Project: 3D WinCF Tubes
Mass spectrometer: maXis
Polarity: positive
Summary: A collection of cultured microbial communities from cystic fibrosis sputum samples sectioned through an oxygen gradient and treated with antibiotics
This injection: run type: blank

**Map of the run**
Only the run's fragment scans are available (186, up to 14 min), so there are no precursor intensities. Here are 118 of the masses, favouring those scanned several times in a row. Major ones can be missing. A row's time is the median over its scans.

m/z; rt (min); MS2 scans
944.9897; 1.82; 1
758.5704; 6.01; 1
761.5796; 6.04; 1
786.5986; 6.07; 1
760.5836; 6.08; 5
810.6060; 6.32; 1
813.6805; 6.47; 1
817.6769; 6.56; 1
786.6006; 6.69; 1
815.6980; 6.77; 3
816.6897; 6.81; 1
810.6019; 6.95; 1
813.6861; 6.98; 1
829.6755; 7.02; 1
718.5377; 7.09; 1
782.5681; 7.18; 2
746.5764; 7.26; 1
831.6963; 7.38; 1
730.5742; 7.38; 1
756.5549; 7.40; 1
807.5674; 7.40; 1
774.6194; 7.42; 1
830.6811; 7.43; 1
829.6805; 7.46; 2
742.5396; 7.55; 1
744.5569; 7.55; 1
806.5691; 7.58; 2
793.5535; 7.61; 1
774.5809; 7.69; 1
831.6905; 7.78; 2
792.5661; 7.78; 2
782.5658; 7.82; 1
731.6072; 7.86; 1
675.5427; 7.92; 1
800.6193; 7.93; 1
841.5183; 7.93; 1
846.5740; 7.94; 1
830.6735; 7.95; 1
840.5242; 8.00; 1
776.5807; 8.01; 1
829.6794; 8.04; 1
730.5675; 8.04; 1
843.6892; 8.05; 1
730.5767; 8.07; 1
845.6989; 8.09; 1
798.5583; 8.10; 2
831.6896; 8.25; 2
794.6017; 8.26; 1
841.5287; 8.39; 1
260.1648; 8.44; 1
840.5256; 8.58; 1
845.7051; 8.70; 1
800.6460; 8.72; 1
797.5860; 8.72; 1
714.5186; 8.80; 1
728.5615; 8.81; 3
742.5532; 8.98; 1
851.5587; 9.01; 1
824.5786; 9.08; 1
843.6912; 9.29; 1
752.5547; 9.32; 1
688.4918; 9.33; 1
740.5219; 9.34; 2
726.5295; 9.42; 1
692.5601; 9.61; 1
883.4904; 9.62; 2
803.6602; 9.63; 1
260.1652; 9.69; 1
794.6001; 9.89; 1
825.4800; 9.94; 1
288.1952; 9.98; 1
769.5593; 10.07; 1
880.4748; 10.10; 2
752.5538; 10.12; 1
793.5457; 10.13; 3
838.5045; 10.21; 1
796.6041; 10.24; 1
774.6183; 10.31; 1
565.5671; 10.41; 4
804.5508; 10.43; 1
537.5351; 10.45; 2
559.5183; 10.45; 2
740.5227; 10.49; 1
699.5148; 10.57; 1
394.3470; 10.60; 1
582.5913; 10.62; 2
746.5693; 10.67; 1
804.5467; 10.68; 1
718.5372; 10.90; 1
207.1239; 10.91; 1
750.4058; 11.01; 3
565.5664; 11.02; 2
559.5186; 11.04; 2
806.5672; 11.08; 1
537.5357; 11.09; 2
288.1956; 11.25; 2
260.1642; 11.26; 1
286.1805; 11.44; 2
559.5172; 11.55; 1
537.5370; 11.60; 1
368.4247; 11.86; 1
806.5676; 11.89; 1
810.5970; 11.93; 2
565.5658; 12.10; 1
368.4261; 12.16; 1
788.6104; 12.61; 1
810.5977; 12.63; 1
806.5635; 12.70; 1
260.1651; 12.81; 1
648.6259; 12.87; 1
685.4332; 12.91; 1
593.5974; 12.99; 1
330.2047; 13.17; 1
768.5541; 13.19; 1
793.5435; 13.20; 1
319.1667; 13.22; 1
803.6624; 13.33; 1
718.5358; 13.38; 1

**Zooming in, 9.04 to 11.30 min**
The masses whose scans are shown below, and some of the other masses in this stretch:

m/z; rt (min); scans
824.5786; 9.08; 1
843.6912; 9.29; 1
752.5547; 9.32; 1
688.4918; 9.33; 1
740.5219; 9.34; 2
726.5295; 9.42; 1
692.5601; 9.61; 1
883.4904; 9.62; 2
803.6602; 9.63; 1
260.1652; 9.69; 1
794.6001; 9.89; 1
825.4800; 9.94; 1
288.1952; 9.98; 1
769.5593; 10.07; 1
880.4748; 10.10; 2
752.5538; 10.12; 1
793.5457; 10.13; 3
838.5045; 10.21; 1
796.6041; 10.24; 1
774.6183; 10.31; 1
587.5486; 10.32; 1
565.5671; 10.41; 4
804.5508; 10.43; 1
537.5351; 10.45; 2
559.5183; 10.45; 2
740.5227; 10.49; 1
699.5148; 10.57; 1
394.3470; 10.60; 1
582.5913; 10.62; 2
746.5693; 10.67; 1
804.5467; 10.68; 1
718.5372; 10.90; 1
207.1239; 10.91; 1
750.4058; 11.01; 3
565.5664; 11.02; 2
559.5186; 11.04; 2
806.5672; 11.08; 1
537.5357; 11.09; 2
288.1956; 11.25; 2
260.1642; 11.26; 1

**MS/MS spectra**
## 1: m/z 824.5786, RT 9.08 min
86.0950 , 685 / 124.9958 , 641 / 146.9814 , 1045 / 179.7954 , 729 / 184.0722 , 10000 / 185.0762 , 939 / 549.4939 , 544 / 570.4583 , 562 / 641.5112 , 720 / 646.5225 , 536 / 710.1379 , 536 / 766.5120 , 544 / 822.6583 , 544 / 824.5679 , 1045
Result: Likely formula C46H82NO9P ([M+H]+, ion C46H83NO9P+). (p = 0.84). Likely class: Glycerophospholipids.
Peak formulas, by exact mass: 824.5679 C46H83NO9P+ precursor; 570.4583 C33H65NO4P+; 549.4939 C32H70O4P+; 86.0950 C5H12N+

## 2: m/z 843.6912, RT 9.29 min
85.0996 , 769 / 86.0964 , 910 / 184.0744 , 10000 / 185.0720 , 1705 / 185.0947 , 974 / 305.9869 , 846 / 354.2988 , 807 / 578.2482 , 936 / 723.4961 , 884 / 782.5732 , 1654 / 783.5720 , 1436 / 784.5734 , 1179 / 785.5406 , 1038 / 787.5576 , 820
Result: Tentatively the lipid PC O-40:3 (C48H92NO7P, [M+NH4]+). This scan alone may not settle the call. (p = 0.62).
Peak formulas, by exact mass: 354.2988 C21H40NO3+; 86.0964 C5H12N+; 85.0996 C6H13+

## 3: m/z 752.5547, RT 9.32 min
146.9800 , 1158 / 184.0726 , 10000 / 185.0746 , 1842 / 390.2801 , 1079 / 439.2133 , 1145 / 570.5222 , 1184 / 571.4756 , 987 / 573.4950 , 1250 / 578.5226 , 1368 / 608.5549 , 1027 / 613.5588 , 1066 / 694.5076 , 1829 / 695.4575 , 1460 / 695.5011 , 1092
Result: Ion formula probably C43H79NO7P+. (p = 0.57).
Peak formulas, by exact mass: 695.5011 C40H72O7P+ loss of C3H7N; 570.5222 C38H68NO2+ loss of C5H11O5P; 390.2801 C27H36NO+

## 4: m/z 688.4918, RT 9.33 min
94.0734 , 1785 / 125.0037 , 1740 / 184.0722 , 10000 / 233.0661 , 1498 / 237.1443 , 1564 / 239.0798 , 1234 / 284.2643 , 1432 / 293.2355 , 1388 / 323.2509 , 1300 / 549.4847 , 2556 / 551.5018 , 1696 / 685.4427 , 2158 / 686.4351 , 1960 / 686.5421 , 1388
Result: Ion formula probably C37H71NO8P+. (p = 0.74). Likely class: Glycerophospholipids.
Peak formulas, by exact mass: 551.5018 C35H67O4+ loss of C2H4NO4P; 549.4847 C35H65O4+ loss of C2H6NO4P

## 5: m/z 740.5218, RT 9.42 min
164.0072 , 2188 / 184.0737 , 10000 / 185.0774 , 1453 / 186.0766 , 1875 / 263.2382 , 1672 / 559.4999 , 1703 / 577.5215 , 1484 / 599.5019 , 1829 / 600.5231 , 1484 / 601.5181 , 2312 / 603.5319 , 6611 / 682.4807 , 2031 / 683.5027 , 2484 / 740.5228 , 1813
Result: Ion formula probably C41H75NO8P+. (p = 0.74). Likely class: Glycerophospholipids.
Peak formulas, by exact mass: 740.5228 C41H75NO8P+ precursor; 683.5027 C39H72O7P+ loss of C2H3NO; 682.4807 C38H69NO7P+ loss of C3H6O; 603.5319 C39H71O4+ loss of C2H4NO4P; 601.5181 C39H69O4+ loss of C2H6NO4P; 599.5019 C39H67O4+ loss of C2H8NO4P; 263.2382 C18H31O+

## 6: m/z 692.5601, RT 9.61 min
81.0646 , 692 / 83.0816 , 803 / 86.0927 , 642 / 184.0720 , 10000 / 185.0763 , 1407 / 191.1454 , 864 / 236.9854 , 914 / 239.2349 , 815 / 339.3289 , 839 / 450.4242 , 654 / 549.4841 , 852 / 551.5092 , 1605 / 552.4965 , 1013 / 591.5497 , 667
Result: [M+H]+ of PC O-30:0, C38H78NO7P (rule-based lipid annotation). Only the total of carbons and double bonds is known.
Peak formulas, by exact mass: 591.5497 C35H76O4P+ loss of C3H3NO3; 552.4965 C34H66NO4+; 549.4841 C35H65O4+; 239.2349 C16H31O+

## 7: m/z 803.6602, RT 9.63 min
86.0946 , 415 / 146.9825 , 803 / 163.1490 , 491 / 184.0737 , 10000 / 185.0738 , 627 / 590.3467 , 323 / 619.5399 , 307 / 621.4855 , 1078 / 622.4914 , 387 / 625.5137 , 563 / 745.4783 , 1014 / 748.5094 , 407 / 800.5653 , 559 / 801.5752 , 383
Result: Ion formula probably C45H92N2O7P+. (p = 0.74).
Peak formulas, by exact mass: 621.4855 C34H70O7P+ loss of C11H22N2; 163.1490 C12H19+; 146.9825 C4H4O4P+

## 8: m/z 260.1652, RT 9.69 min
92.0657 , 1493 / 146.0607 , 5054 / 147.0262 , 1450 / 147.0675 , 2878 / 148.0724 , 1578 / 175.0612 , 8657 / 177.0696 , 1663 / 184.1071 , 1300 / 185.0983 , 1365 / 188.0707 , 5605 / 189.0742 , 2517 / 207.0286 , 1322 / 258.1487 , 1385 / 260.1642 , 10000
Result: Likely formula C16H21NO2 ([M+H]+, ion C16H22NO2+).

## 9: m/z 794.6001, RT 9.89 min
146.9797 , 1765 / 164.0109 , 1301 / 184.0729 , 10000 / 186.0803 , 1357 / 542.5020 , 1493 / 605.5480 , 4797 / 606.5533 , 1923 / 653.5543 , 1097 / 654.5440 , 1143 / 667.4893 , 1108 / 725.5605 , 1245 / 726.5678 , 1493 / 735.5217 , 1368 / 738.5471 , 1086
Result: Tentatively the lipid PC O-38:5 (C46H84NO7P, [M+H]+). This scan alone may not settle the call. (p = 0.66).
Peak formulas, by exact mass: 738.5471 C42H77NO7P+ loss of C4H8; 605.5480 C39H73O4+ loss of C7H12NO3P; 164.0109 C4H7NO4P+

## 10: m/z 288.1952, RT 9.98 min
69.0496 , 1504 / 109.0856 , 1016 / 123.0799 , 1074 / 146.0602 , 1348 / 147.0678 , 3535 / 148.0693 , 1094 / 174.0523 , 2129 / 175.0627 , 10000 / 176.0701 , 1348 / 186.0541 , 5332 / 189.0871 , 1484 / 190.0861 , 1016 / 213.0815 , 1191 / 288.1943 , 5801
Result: The ion is C18H26NO2+. (p = 0.96). Likely class: Quinolines and derivatives.
Peak formulas, by exact mass: 288.1943 C18H26NO2+ precursor; 190.0861 C11H12NO2+ loss of C7H14; 176.0701 C10H10NO2+ loss of C8H16; 146.0602 C9H8NO+ loss of C9H18O; 123.0799 C8H11O+ loss of C10H15NO

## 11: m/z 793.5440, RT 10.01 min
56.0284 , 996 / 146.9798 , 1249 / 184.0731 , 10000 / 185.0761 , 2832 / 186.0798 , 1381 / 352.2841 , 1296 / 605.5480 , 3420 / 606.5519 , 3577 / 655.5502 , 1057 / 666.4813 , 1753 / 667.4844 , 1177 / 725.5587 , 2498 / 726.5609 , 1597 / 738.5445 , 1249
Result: Ion formula probably C44H78N2O8P+. (p = 0.57).
Peak formulas, by exact mass: 738.5445 C42H77NO7P+ loss of C2HNO; 666.4813 C38H69NO6P+ loss of C6H9NO2; 352.2841 C21H38NO3+

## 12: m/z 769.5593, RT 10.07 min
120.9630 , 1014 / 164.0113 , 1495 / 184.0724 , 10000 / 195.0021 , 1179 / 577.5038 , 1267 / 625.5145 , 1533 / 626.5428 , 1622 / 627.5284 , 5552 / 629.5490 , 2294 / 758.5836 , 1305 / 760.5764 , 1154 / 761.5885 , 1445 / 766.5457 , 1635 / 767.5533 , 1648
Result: Ion formula probably C43H79NO8P+. What was isolated is the M+1 isotope of that ion. (p = 0.63)

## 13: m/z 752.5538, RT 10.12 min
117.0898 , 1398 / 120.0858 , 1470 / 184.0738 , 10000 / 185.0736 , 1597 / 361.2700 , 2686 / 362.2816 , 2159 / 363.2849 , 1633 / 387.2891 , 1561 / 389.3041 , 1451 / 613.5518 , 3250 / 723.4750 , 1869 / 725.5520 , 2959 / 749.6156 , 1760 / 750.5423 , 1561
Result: Ion formula probably C43H79NO7P+. This scan alone may not settle the call. (p = 0.72).
Peak formulas, by exact mass: 613.5518 C41H73O3+ loss of C2H6NO4P; 389.3041 C25H41O3+; 387.2891 C25H39O3+; 363.2849 C23H39O3+; 361.2700 C23H37O3+; 117.0898 C6H13O2+

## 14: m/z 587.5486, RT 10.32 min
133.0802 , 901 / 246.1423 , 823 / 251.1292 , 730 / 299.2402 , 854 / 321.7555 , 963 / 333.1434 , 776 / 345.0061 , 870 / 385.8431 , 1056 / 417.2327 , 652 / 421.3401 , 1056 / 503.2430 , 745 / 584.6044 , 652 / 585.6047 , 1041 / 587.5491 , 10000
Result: The ion is C36H72N2NaO2+. Another ion of the same compound would help confirm this.

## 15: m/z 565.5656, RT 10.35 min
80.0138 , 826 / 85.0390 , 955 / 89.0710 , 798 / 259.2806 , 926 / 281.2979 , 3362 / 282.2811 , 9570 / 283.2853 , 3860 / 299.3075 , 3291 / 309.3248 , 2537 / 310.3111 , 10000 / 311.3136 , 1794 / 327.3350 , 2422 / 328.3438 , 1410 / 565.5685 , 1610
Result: [M+H]+ of C36H72N2O2; probably N-[2-(hexadecanoylamino)ethyl]octadecanamide, CCCCCCCCCCCCCCCCCC(=O)NCCNC(=O)CCCCCCCCCCCCCCC or a near isomer. (p = 0.70).
Peak formulas, by exact mass: 565.5685 C36H73N2O2+ precursor; 327.3350 C20H43N2O+; 310.3111 C20H40NO+; 309.3248 C20H41N2+; 89.0710 C3H9N2O+; 85.0390 C3H5N2O+; 80.0138 C4H2NO+

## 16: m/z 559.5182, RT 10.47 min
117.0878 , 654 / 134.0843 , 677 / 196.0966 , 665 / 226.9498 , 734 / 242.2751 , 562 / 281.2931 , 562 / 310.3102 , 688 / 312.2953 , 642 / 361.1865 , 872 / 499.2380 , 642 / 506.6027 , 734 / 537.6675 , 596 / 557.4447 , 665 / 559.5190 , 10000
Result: Ion formula probably C34H68N2NaO2+. Another ion of the same compound would help confirm this.

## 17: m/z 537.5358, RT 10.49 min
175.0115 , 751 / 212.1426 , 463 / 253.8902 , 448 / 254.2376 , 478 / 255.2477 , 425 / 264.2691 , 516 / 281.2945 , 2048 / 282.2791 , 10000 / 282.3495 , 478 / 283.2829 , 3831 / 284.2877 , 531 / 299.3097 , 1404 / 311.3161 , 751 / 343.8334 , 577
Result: Tentatively N-[2-(hexadecanoylamino)ethyl]hexadecanamide, CCCCCCCCCCCCCCCC(=O)NCCNC(=O)CCCCCCCCCCCCCCC or a related isomer (C34H68N2O2, [M+H]+). (p = 0.68). Likely class: Fatty Acyls.
Peak formulas, by exact mass: 282.2791 C18H36NO+; 281.2945 C18H37N2+; 264.2691 C18H34N+

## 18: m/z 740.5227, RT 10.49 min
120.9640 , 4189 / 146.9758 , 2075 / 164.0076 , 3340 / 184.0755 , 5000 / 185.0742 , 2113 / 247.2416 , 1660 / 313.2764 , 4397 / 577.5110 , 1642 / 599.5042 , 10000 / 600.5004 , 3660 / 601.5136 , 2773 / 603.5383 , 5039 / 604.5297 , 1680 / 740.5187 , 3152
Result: Ion formula probably C41H75NO8P+. (p = 0.81). Likely class: Glycerophospholipids.
Peak formulas, by exact mass: 740.5187 C41H75NO8P+ precursor; 604.5297 C38H70NO4+ loss of C3H5O4P; 599.5042 C39H67O4+ loss of C2H8NO4P; 247.2416 C18H31+

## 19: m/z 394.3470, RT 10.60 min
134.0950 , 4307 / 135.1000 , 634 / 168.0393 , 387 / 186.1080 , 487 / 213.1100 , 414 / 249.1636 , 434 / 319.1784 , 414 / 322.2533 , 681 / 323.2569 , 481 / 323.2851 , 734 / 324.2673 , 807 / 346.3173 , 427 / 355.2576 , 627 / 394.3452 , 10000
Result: Tentatively DODPA, CC(C)(C)CC(C)(C)c1ccc(Nc2ccc(C(C)(C)CC(C)(C)C)cc2)cc1 or a related isomer (C28H43N, [M+H]+). (p = 0.57). Likely class: Benzene and substituted derivatives.
Peak formulas, by exact mass: 394.3452 C28H44N+ precursor; 324.2673 C23H34N+ loss of C5H10; 322.2533 C23H32N+ loss of C5H12; 134.0950 C9H12N+
Ranked candidates for C28H43N [M+H]+: DODPA, CC(C)(C)CC(C)(C)c1ccc(Nc2ccc(C(C)(C)CC(C)(C)C)cc2)cc1 0.43; not listed 0.57

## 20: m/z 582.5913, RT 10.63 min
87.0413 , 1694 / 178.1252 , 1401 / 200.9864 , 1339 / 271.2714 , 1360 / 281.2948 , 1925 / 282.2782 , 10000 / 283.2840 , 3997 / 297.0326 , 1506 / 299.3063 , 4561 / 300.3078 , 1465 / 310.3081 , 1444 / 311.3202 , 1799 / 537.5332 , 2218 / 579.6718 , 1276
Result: The ion is C36H76N3O2+. Another ion of the same compound would help confirm this. (p = 0.92).
Peak formulas, by exact mass: 537.5332 C34H69N2O2+ loss of C2H7N; 310.3081 C20H40NO+; 299.3063 C18H39N2O+; 282.2782 C18H36NO+; 281.2948 C18H37N2+; 271.2714 C16H35N2O+

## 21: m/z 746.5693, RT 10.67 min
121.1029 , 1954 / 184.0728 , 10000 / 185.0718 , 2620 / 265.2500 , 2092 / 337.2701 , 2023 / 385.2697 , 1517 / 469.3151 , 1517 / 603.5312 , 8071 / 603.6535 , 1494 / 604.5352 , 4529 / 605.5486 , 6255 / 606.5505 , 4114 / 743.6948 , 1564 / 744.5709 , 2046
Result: The ion is C41H81NO8P+. (p = 0.95). Likely class: Glycerophospholipids.
Peak formulas, by exact mass: 605.5486 C39H73O4+ loss of C2H8NO4P; 603.5312 C39H71O4+; 337.2701 C21H37O3+; 265.2500 C18H33O+

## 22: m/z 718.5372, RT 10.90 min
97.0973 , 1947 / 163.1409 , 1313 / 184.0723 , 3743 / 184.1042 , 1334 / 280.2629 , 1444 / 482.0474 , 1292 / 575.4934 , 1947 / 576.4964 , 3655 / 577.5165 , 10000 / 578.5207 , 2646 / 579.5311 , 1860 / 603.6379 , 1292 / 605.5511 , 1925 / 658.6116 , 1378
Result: The ion is C39H77NO8P+. (p = 0.95). Likely class: Glycerophospholipids.
Peak formulas, by exact mass: 579.5311 C37H71O4+ loss of C2H6NO4P; 577.5165 C37H69O4+ loss of C2H8NO4P; 576.4964 C36H66NO4+; 280.2629 C18H34NO+

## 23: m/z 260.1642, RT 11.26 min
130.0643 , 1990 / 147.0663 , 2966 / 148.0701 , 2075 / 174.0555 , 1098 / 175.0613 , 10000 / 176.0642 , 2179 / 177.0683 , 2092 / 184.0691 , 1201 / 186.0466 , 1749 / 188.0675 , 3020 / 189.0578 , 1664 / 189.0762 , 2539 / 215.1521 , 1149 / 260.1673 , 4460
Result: Likely formula C16H21NO2 ([M+H]+, ion C16H22NO2+). (p = 0.94). Likely class: Quinolines and derivatives.
Peak formulas, by exact mass: 174.0555 C10H8NO2+ loss of C6H14; 130.0643 C9H8N+ loss of C7H14O2
Ranked candidates for C16H21NO2 [M+H]+: 2-heptyl-3-hydroxy-4(1H)-Quinolone, CCCCCCCc1nc2ccccc2c(O)c1O 0.40; not listed 0.60

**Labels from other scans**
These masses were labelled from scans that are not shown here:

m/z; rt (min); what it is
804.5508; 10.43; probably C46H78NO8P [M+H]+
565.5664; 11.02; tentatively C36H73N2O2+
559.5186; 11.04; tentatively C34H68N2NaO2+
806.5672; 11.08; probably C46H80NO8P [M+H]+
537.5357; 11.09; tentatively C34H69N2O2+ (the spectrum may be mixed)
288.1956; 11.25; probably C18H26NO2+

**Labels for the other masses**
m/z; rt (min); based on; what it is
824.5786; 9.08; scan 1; probably C46H82NO9P [M+H]+
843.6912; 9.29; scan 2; tentatively PC O-40:3, C48H92NO7P [M+NH4]+
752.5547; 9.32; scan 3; tentatively C43H79NO7P+
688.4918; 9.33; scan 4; tentatively C37H71NO8P+
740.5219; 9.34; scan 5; tentatively C41H75NO8P+
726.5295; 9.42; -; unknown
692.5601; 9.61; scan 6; PC O-30:0, C38H78NO7P [M+H]+
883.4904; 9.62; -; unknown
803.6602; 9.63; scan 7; tentatively C45H92N2O7P+
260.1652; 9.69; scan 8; probably C16H21NO2 [M+H]+
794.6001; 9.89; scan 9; tentatively PC O-38:5, C46H84NO7P [M+H]+
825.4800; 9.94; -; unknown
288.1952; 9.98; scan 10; C18H26NO2+
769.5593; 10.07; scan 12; perhaps an isotope peak of C43H79NO8P+
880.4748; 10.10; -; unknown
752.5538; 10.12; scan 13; tentatively C43H79NO7P+
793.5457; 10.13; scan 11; tentatively C44H78N2O8P+
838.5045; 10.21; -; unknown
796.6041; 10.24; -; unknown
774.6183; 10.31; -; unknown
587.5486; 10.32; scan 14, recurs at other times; probably C36H72N2NaO2+ (perhaps background, or a peak's tail)
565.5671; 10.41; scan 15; likely N-[2-(hexadecanoylamino)ethyl]octadecanamide or an isomer, C36H72N2O2 [M+H]+, usually a lab contaminant
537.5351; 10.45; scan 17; tentatively N-[2-(hexadecanoylamino)ethyl]hexadecanamide or an isomer, C34H68N2O2 [M+H]+, usually a lab contaminant
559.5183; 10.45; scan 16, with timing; probably [M+Na]+ of the molecule that gives 537.5351 (tentatively N-[2-(hexadecanoylamino)ethyl]hexadecanamide or an isomer), usually a lab contaminant
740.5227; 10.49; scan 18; tentatively C41H75NO8P+
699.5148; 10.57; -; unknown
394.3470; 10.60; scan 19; tentatively DODPA or an isomer, C28H43N [M+H]+, usually a lab contaminant
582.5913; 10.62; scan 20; probably C36H76N3O2+
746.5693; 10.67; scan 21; C41H81NO8P+
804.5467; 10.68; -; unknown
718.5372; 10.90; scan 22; C39H77NO8P+
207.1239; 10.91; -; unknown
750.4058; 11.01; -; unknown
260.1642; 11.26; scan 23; probably C16H21NO2 [M+H]+

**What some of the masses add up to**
- At 10.45 min, 2 masses probably come from one molecule, tentatively N-[2-(hexadecanoylamino)ethyl]hexadecanamide or an isomer (C34H68N2O2), usually a lab contaminant: 537.5351 [M+H]+ and 559.5183 [M+Na]+.